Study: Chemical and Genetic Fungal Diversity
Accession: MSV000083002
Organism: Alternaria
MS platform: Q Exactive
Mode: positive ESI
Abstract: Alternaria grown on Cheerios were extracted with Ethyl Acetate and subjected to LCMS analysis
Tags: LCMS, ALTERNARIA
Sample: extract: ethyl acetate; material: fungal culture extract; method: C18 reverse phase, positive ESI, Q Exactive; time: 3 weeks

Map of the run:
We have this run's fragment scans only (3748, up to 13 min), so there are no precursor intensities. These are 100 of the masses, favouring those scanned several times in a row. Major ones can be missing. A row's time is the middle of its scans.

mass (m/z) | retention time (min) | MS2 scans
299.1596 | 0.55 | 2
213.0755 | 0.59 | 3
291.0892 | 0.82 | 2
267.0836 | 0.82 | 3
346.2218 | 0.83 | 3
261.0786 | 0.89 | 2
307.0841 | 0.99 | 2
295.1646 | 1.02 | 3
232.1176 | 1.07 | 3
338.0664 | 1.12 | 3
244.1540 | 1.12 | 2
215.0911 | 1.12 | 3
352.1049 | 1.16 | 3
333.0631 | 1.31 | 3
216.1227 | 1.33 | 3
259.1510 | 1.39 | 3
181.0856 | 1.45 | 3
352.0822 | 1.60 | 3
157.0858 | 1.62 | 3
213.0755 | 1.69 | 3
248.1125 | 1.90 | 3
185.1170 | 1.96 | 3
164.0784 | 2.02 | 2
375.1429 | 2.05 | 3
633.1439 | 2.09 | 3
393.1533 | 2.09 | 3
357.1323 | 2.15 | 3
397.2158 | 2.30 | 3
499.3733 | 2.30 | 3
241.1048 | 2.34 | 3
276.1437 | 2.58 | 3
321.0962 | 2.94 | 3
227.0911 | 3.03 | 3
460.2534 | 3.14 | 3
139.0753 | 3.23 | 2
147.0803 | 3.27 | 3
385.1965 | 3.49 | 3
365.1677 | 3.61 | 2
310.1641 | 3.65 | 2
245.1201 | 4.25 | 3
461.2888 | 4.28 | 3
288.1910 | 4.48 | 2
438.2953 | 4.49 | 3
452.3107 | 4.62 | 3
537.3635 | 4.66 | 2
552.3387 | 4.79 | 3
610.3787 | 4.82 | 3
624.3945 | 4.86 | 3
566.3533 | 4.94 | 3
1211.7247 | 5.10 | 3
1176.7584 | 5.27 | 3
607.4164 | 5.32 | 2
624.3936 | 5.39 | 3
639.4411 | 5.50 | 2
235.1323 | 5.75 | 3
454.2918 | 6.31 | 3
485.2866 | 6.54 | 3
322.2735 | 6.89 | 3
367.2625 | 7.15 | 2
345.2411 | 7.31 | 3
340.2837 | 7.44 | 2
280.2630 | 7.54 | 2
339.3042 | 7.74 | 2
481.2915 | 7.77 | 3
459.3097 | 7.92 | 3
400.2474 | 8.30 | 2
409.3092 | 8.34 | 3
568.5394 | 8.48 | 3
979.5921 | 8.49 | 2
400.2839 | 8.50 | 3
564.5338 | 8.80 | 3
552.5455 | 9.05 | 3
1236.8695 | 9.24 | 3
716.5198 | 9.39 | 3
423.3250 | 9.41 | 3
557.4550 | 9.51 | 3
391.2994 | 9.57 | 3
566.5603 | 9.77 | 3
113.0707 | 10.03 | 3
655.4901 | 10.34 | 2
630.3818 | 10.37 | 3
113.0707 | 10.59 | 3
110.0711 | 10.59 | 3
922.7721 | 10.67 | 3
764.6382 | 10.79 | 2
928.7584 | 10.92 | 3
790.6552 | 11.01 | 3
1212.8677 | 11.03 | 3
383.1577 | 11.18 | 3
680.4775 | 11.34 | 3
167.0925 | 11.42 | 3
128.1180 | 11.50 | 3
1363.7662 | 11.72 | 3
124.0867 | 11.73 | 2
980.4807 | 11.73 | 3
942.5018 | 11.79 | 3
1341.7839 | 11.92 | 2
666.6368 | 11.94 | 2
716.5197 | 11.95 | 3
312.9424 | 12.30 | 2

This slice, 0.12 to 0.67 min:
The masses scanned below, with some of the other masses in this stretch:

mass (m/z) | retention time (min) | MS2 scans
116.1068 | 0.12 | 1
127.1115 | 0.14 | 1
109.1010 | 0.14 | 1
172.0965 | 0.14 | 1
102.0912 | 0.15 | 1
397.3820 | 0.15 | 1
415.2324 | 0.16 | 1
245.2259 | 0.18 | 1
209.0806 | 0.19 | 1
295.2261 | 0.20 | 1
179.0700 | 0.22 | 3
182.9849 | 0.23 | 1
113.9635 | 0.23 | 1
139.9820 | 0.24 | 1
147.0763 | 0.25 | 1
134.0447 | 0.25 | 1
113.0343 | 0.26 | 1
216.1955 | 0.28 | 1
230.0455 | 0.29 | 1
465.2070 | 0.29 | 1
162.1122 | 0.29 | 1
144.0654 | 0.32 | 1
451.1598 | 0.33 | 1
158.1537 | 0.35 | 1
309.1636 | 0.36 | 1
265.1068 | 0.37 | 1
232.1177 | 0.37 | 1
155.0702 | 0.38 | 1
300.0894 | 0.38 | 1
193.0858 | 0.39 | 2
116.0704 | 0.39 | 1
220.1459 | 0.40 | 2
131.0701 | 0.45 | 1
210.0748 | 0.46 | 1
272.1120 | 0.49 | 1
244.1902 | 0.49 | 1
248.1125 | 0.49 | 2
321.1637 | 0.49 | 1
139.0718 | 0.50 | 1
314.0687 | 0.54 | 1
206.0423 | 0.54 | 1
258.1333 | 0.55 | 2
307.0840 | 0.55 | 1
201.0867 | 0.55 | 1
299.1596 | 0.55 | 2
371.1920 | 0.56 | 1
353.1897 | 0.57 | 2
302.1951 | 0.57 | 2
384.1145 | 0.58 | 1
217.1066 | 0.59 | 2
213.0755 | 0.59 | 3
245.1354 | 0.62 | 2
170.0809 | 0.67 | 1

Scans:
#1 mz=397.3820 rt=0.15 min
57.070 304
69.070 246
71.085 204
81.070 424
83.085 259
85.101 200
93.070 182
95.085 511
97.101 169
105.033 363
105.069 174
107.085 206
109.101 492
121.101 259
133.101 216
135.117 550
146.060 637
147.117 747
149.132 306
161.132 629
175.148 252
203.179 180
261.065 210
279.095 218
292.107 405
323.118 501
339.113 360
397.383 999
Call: Low-mass fragments fit 161.132 C12H17+, 149.132 C11H17+, 147.117 C11H15+, 135.117 C10H15+, 133.101 C10H13+, 121.101 C9H13+, 109.101 C8H13+, 107.085 C8H11+, 105.069 C8H9+, 97.101 C7H13+, 95.085 C7H11+, 93.070 C7H9+, 85.101 C6H13+, 83.085 C6H11+, 81.070 C6H9+, 71.085 C5H11+, 69.070 C5H9+, 57.070 C4H9+.

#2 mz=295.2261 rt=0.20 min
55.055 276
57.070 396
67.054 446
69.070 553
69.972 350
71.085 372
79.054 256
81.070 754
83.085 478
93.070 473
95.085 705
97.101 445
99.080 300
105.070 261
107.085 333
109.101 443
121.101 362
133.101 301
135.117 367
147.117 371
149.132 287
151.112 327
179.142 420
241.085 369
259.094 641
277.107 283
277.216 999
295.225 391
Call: Level 3: C18H30O3 | [M+H]+ | FA 18:3;O or isomer.
Annotated peaks:
  55.055: C4H7+
  57.070: C4H9+
  67.054: C5H7+
  69.070: C5H9+
  71.085: C5H11+
  79.054: C6H7+
  81.070: C6H9+
  83.085: C6H11+
  93.070: C7H9+
  95.085: C7H11+
  97.101: C7H13+ (C11H18O3 lost)
  99.080: C6H11O+ (C12H20O2 lost)
  105.070: C8H9+ (C10H22O3 lost)
  107.085: C8H11+ (C10H20O3 lost)
  109.101: C8H13+ (C10H18O3 lost)
  121.101: C9H13+ (C9H18O3 lost)
  133.101: C10H13+ (C8H18O3 lost)
  135.117: C10H15+ (C8H16O3 lost)
  147.117: C11H15+ (C7H16O3 lost)
  149.132: C11H17+ (C7H14O3 lost)
  151.112: C10H15O+ (C8H16O2 lost)
  179.142: C12H19O+ (C6H12O2 lost)
  277.216: C18H29O2+ (H2O lost)
  295.225: precursor

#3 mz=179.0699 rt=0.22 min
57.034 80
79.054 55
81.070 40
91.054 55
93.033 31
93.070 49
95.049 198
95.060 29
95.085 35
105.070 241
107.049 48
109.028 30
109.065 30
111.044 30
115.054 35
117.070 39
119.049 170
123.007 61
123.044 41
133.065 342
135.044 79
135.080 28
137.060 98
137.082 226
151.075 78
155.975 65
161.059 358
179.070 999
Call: Ion C10H11O3+, likely [M+H]+ of C10H10O3; structure open. Estimated probability 0.87.
Annotated peaks:
  57.034: C3H5O+ (C7H6O2 lost)
  79.054: C6H7+ (C4H4O3 lost)
  81.070: C6H9+ (C4H2O3 lost)
  91.054: C7H7+ (C3H4O3 lost)
  93.033: C6H5O+ (C4H6O2 lost)
  93.070: C7H9+ (C3H2O3 lost)
  95.049: C6H7O+ (C4H4O2 lost)
  95.085: C7H11+ (C3O3 lost)
  105.070: C8H9+ (C2H2O3 lost)
  107.049: C7H7O+ (C3H4O2 lost)
  109.028: C6H5O2+ (C4H6O lost)
  109.065: C7H9O+ (C3H2O2 lost)
  111.044: C6H7O2+ (C4H4O lost)
  115.054: C9H7+ (CH2O2 + H2O lost)
  117.070: C9H9+ (CH2O3 lost)
  119.049: C8H7O+ (C2H4O2 lost)
  123.044: C7H7O2+ (C3H4O lost)
  133.065: C9H9O+ (CH2O2 lost)
  135.044: C8H7O2+ (C2H4O lost)
  135.080: C9H11O+ (CO2 lost)
  137.060: C8H9O2+ (C2H2O lost)
  151.075: C9H11O2+ (CO lost)
  161.059: C10H9O2+ (H2O lost)
  179.070: precursor

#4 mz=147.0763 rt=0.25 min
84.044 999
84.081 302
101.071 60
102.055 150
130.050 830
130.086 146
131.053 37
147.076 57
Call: C5H10N2O3, seen as [M+H]+. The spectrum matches Glutamine, NC(=O)CCC(N)C(=O)O (MSI level 2).
Annotated peaks:
  84.044: C4H6NO+ (CH5NO2 lost)
  101.071: C4H9N2O+ (CH2O2 lost)
  102.055: C4H8NO2+ (CH3NO lost)
  130.050: C5H8NO3+ (NH3 lost)
  147.076: precursor

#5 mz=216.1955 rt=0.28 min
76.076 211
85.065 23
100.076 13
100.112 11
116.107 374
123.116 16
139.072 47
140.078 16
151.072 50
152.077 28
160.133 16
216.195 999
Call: Ion C12H26NO2+, likely [M+H]+ of C12H25NO2; structure open. Estimated probability 0.97.
Annotated peaks:
  76.076: C3H10NO+ (C9H16O lost)
  85.065: C5H9O+ (C7H17NO lost)
  116.107: C6H14NO+ (C6H12O lost)
  123.116: C9H15+
  160.133: C8H18NO2+ (C4H8 lost)
  216.195: precursor

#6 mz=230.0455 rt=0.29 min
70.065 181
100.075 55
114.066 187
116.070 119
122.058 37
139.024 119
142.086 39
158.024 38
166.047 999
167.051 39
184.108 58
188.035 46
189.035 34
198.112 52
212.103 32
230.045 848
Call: Ion C7H13NNaO4S+, likely [M+Na]+ of C7H13NO4S; structure open. Estimated probability 0.95.
Possible structures for C7H13NO4S [M+Na]+ (probability):
  N-Acetylmethionine sulfoxide, CC(=O)NC(CCS(C)=O)C(=O)O: 29%
  none of these: 71%
Annotated peaks:
  70.065: C4H8N+ (C3H5NaO4S lost)
  100.075: C5H10NO+ (C2H3NaO3S lost)
  116.070: C5H10NO2+ (C2H3NaO2S lost)
  166.047: C6H9NNaO3+ (CH4OS lost)
  188.035: C5H11NNaO3S+ (C2H2O lost)
  230.045: precursor

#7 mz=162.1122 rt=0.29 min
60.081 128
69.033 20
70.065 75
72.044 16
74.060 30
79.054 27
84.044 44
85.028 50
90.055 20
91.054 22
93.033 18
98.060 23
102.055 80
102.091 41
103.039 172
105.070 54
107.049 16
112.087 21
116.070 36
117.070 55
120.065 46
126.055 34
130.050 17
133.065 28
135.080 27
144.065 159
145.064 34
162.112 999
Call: The ion is C7H16NO3+. Estimated probability 0.97.
Annotated peaks:
  60.081: C3H10N+ (C4H6O3 lost)
  69.033: C4H5O+
  70.065: C4H8N+ (C3H8O3 lost)
  72.044: C3H6NO+ (C4H10O2 lost)
  74.060: C3H8NO+ (C4H8O2 lost)
  79.054: C6H7+
  84.044: C4H6NO+
  85.028: C4H5O2+
  90.055: C3H8NO2+ (C4H8O lost)
  91.054: C7H7+
  98.060: C5H8NO+
  102.055: C4H8NO2+ (C3H8O lost)
  102.091: C5H12NO+ (C2H4O2 lost)
  103.039: C4H7O3+ (C3H9N lost)
  116.070: C5H10NO2+ (C2H6O lost)
  120.065: C4H10NO3+ (C3H6 lost)
  162.112: precursor

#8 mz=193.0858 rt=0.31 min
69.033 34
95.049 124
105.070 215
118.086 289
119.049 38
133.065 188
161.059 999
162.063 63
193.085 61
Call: The ion is C11H13O3+. Estimated probability 1.00.
Annotated peaks:
  95.049: C6H7O+ (C5H6O2 lost)
  105.070: C8H9+ (C3H4O3 lost)
  133.065: C9H9O+ (C2H4O2 lost)
  161.059: C10H9O2+ (CH4O lost)
  193.085: precursor

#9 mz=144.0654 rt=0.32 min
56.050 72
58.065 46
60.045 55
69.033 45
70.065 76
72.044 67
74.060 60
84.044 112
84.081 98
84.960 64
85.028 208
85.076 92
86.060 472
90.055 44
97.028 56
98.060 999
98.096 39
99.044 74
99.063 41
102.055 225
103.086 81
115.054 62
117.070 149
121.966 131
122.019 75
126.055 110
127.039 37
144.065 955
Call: The ion is C6H10NO3+. Estimated probability 0.99.
Annotated peaks:
  56.050: C3H6N+ (C3H4O3 lost)
  58.065: C3H8N+ (C3H2O3 lost)
  60.045: C2H6NO+ (C4H4O2 lost)
  69.033: C4H5O+ (C2H5NO2 lost)
  70.065: C4H8N+ (C2H2O3 lost)
  72.044: C3H6NO+ (C3H4O2 lost)
  74.060: C3H8NO+ (C3H2O2 lost)
  84.044: C4H6NO+ (C2H4O2 lost)
  85.028: C4H5O2+ (C2H5NO lost)
  86.060: C4H8NO+ (C2H2O2 lost)
  90.055: C3H8NO2+ (C3H2O lost)
  97.028: C5H5O2+ (CH5NO lost)
  98.060: C5H8NO+ (CH2O2 lost)
  99.044: C5H7O2+ (CH3NO lost)
  102.055: C4H8NO2+ (C2H2O lost)
  126.055: C6H8NO2+ (H2O lost)
  144.065: precursor

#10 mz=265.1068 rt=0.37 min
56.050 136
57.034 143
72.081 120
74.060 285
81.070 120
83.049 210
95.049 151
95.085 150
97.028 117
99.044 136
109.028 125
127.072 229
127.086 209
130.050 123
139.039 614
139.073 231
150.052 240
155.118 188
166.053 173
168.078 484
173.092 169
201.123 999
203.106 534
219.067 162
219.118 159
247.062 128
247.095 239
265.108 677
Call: Tentative composition C14H17O5+.

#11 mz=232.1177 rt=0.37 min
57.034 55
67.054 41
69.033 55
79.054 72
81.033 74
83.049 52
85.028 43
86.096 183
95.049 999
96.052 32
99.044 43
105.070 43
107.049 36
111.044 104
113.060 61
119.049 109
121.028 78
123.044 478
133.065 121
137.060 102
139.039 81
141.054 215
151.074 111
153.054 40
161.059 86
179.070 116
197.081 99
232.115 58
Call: Ion C10H18NO5+, likely [M+NH4]+ of C10H14O5; structure open. Estimated probability 0.97.
Annotated peaks:
  57.034: C3H5O+ (C7H13NO4 lost)
  67.054: C5H7+ (C5H11NO5 lost)
  69.033: C4H5O+ (C6H13NO4 lost)
  79.054: C6H7+ (C4H11NO5 lost)
  81.033: C5H5O+ (C5H13NO4 lost)
  83.049: C5H7O+ (C5H11NO4 lost)
  85.028: C4H5O2+ (C6H13NO3 lost)
  95.049: C6H7O+ (C4H11NO4 lost)
  99.044: C5H7O2+ (C5H11NO3 lost)
  105.070: C8H9+
  111.044: C6H7O2+ (C4H11NO3 lost)
  113.060: C6H9O2+ (C4H9NO3 lost)
  119.049: C8H7O+
  121.028: C7H5O2+
  123.044: C7H7O2+
  133.065: C9H9O+
  137.060: C8H9O2+
  139.039: C7H7O3+
  141.054: C7H9O3+ (C3H9NO2 lost)
  151.074: C9H11O2+
  153.054: C8H9O3+
  161.059: C10H9O2+
  179.070: C10H11O3+ (2 H2O + NH3 lost)
  197.081: C10H13O4+ (H2O + NH3 lost)
  232.115: precursor

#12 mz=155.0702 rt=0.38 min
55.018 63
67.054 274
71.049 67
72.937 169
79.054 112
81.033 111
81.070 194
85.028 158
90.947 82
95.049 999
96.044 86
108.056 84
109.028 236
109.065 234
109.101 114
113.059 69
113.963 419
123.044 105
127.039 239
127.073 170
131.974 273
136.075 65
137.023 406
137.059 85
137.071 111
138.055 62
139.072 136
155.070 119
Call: The ion is C8H11O3+. Estimated probability 0.99.
Annotated peaks:
  55.018: C3H3O+ (C5H8O2 lost)
  67.054: C5H7+ (C3H4O3 lost)
  71.049: C4H7O+ (C4H4O2 lost)
  79.054: C6H7+ (C2H4O3 lost)
  81.033: C5H5O+ (C3H6O2 lost)
  81.070: C6H9+ (C2H2O3 lost)
  85.028: C4H5O2+ (C4H6O lost)
  95.049: C6H7O+ (C2H4O2 lost)
  109.028: C6H5O2+ (C2H6O lost)
  109.065: C7H9O+ (CH2O2 lost)
  113.059: C6H9O2+ (C2H2O lost)
  123.044: C7H7O2+ (CH4O lost)
  127.039: C6H7O3+ (C2H4 lost)
  137.059: C8H9O2+ (H2O lost)
  155.070: precursor

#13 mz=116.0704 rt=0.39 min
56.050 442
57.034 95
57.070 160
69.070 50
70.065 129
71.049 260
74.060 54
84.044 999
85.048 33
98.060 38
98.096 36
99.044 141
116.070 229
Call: The ion is C5H10NO2+. Estimated probability 1.00.
Annotated peaks:
  56.050: C3H6N+ (C2H4O2 lost)
  57.034: C3H5O+ (C2H5NO lost)
  57.070: C4H9+ (CHNO2 lost)
  70.065: C4H8N+ (CH2O2 lost)
  71.049: C4H7O+ (CH3NO lost)
  74.060: C3H8NO+ (C2H2O lost)
  84.044: C4H6NO+ (CH4O lost)
  99.044: C5H7O2+ (NH3 lost)
  116.070: precursor

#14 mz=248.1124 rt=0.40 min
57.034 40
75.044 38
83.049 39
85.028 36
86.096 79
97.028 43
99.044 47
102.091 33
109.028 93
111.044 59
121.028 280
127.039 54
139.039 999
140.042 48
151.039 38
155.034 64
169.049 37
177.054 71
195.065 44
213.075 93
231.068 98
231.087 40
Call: Ion C10H18NO6+, likely [M+NH4]+ of C10H14O6; structure open. Estimated probability 0.98.
Annotated peaks:
  97.028: C5H5O2+ (C5H13NO4 lost)
  99.044: C5H7O2+ (C5H11NO4 lost)
  109.028: C6H5O2+
  111.044: C6H7O2+ (C4H11NO4 lost)
  121.028: C7H5O2+
  127.039: C6H7O3+ (C4H11NO3 lost)
  139.039: C7H7O3+
  155.034: C7H7O4+
  177.054: C10H9O3+
  195.065: C10H11O4+ (2 H2O + NH3 lost)
  213.075: C10H13O5+ (H2O + NH3 lost)

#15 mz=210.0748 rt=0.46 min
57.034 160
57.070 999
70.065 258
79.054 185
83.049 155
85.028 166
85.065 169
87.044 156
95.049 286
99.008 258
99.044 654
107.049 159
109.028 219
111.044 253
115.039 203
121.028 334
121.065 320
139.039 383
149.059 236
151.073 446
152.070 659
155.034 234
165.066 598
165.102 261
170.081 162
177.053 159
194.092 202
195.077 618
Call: Low-mass fragments fit 170.081 C8H12NO3+, 155.034 C7H7O4+, 152.070 C8H10NO2+, 139.039 C7H7O3+, 121.065 C8H9O+, 115.039 C5H7O3+, 111.044 C6H7O2+, 109.028 C6H5O2+, 107.049 C7H7O+, 99.044 C5H7O2+, 99.008 C4H3O3+, 95.049 C6H7O+, 87.044 C4H7O2+, 85.065 C5H9O+, 85.028 C4H5O2+, 83.049 C5H7O+, 79.054 C6H7+, 70.065 C4H8N+, 57.070 C4H9+, 57.034 C3H5O+. Commonly read as 70.065 (proline immonium), though other structures fit.

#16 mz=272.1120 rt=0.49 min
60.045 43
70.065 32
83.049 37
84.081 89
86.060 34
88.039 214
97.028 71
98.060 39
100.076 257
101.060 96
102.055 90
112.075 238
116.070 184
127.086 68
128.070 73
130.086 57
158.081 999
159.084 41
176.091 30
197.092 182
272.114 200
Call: Tentative composition C12H18NO6+. Estimated probability 0.81.
Annotated peaks:
  60.045: C2H6NO+
  84.081: C5H10N+ (C7H8O6 lost)
  88.039: C3H6NO2+ (C9H12O4 lost)
  97.028: C5H5O2+ (C7H13NO4 lost)
  100.076: C5H10NO+ (C7H8O5 lost)
  101.060: C5H9O2+ (C7H9NO4 lost)
  102.055: C4H8NO2+ (C8H10O4 lost)
  112.075: C6H10NO+ (C6H8O5 lost)
  116.070: C5H10NO2+ (C7H8O4 lost)
  128.070: C6H10NO2+ (C6H8O4 lost)
  130.086: C6H12NO2+ (C6H6O4 lost)
  158.081: C7H12NO3+ (C5H6O3 lost)
  272.114: precursor

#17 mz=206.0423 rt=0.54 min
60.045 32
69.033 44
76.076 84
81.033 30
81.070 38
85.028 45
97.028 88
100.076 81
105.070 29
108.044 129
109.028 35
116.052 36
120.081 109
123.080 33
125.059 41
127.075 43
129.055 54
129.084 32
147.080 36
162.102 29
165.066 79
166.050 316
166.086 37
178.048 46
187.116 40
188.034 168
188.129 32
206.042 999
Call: Precursor loses CO to 178.048. Low-mass fragments fit 129.055 C6H9O3+, 125.059 C7H9O2+, 109.028 C6H5O2+, 108.044 C6H6NO+, 97.028 C5H5O2+, 85.028 C4H5O2+, 81.070 C6H9+, 81.033 C5H5O+, 69.033 C4H5O+, 60.045 C2H6NO+.

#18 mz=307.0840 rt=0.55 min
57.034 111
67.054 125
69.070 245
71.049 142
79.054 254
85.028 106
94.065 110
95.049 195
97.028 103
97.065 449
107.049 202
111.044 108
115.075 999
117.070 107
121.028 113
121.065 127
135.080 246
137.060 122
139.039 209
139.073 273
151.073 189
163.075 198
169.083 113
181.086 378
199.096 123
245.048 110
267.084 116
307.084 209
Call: Low-mass fragments fit 139.039 C7H7O3+, 137.060 C8H9O2+, 135.080 C9H11O+, 121.065 C8H9O+, 117.070 C9H9+, 115.075 C6H11O2+, 111.044 C6H7O2+, 107.049 C7H7O+, 97.065 C6H9O+, 97.028 C5H5O2+, 95.049 C6H7O+, 94.065 C6H8N+, 85.028 C4H5O2+, 79.054 C6H7+, 71.049 C4H7O+, 69.070 C5H9+, 67.054 C5H7+, 57.034 C3H5O+. Candidate ion formulas, none certain: C12H19O7S+ 0.45.

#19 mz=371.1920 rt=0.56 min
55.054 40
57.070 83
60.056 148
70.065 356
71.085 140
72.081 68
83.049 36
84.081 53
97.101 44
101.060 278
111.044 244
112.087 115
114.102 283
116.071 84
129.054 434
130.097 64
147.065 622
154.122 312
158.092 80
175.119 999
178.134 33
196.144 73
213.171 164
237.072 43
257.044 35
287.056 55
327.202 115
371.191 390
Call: Ion C16H27N4O6+, likely [M+H]+ of C16H26N4O6; structure open. Estimated probability 0.76.
Annotated peaks:
  57.070: C4H9+
  70.065: C4H8N+
  71.085: C5H11+
  72.081: C4H10N+
  84.081: C5H10N+
  97.101: C7H13+
  101.060: C5H9O2+
  111.044: C6H7O2+
  112.087: C5H10N3+
  114.102: C5H12N3+
  116.071: C5H10NO2+
  129.054: C6H9O3+
  130.097: C5H12N3O+
  147.065: C6H11O4+
  154.122: C9H16NO+
  158.092: C6H12N3O2+
  175.119: C6H15N4O2+ (C10H12O4 lost)
  196.144: C10H18N3O+ (C6H9NO5 lost)
  213.171: C10H21N4O+ (C6H6O5 lost)
  327.202: C15H27N4O4+ (CO2 lost)
  371.191: precursor

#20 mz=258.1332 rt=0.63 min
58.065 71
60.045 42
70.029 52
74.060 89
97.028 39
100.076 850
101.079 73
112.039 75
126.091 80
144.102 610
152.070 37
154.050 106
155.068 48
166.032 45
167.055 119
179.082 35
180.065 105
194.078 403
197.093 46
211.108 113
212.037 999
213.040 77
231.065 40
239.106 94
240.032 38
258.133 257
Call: The ion is C12H20NO5+. This scan alone may not settle the call. Estimated probability 0.95.
Annotated peaks:
  58.065: C3H8N+
  60.045: C2H6NO+ (C10H14O4 lost)
  70.029: C3H4NO+ (C9H16O4 lost)
  74.060: C3H8NO+ (C9H12O4 lost)
  100.076: C5H10NO+ (C7H10O4 lost)
  112.039: C5H6NO2+ (C7H14O3 lost)
  126.091: C7H12NO+ (C5H8O4 lost)
  144.102: C7H14NO2+ (C5H6O3 lost)
  154.050: C7H8NO3+ (C5H12O2 lost)
  180.065: C9H10NO3+
  258.133: precursor

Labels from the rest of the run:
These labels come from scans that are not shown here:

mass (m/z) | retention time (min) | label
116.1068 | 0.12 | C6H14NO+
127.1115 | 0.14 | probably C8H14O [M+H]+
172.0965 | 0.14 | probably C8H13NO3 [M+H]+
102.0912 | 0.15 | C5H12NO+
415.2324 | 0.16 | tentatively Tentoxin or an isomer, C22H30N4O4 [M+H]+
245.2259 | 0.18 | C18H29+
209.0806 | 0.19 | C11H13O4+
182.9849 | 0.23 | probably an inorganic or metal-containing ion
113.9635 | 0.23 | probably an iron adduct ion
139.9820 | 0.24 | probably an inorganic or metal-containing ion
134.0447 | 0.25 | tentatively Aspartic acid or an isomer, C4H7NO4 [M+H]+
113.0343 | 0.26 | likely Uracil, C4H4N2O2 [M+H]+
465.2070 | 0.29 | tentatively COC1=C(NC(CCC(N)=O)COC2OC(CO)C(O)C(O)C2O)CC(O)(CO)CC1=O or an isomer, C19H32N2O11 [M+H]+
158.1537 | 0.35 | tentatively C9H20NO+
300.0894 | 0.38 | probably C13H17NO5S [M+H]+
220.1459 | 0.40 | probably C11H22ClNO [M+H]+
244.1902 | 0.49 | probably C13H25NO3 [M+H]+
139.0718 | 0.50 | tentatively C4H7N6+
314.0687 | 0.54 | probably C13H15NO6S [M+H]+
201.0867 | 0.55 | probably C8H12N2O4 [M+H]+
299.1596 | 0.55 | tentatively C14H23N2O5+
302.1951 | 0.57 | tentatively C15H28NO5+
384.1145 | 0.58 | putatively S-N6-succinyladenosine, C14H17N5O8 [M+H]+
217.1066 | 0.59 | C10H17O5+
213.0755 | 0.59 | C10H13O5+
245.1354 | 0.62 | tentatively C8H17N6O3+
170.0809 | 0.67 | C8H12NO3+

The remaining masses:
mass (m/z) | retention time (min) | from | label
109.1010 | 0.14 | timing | probably [M+H-H2O]+ of the molecule that gives 127.1115 (C8H14O)
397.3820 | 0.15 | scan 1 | unknown
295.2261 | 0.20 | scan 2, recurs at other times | tentatively FA 18:3;O or an isomer, C18H30O3 [M+H]+ (perhaps background, or a peak's tail)
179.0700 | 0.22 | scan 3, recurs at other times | probably C10H10O3 [M+H]+ (perhaps background, or a peak's tail)
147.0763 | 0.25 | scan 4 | putatively Glutamine, C5H10N2O3 [M+H]+
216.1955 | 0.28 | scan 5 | probably C12H25NO2 [M+H]+
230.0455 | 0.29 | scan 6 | probably C7H13NO4S [M+Na]+
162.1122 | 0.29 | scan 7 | C7H16NO3+
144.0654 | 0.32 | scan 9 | C6H10NO3+
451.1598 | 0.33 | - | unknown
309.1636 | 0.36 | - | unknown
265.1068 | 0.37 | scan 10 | tentatively C14H17O5+
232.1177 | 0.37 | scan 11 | probably C10H14O5 [M+NH4]+
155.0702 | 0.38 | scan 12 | C8H11O3+
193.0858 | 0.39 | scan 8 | C11H13O3+
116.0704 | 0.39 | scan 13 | C5H10NO2+
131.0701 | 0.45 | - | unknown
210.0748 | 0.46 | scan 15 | unknown
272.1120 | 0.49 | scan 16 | tentatively C12H18NO6+
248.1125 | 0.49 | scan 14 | probably C10H14O6 [M+NH4]+
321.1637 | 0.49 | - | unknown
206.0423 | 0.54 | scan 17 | unknown
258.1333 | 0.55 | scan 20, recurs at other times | probably C12H20NO5+ (perhaps background, or a peak's tail)
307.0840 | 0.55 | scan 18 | unknown
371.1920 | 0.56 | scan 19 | probably C16H26N4O6 [M+H]+
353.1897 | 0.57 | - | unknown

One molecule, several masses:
- At 0.14 min, 2 masses probably come from one molecule, C8H14O: 127.1115 [M+H]+ and 109.1010 [M+H-H2O]+.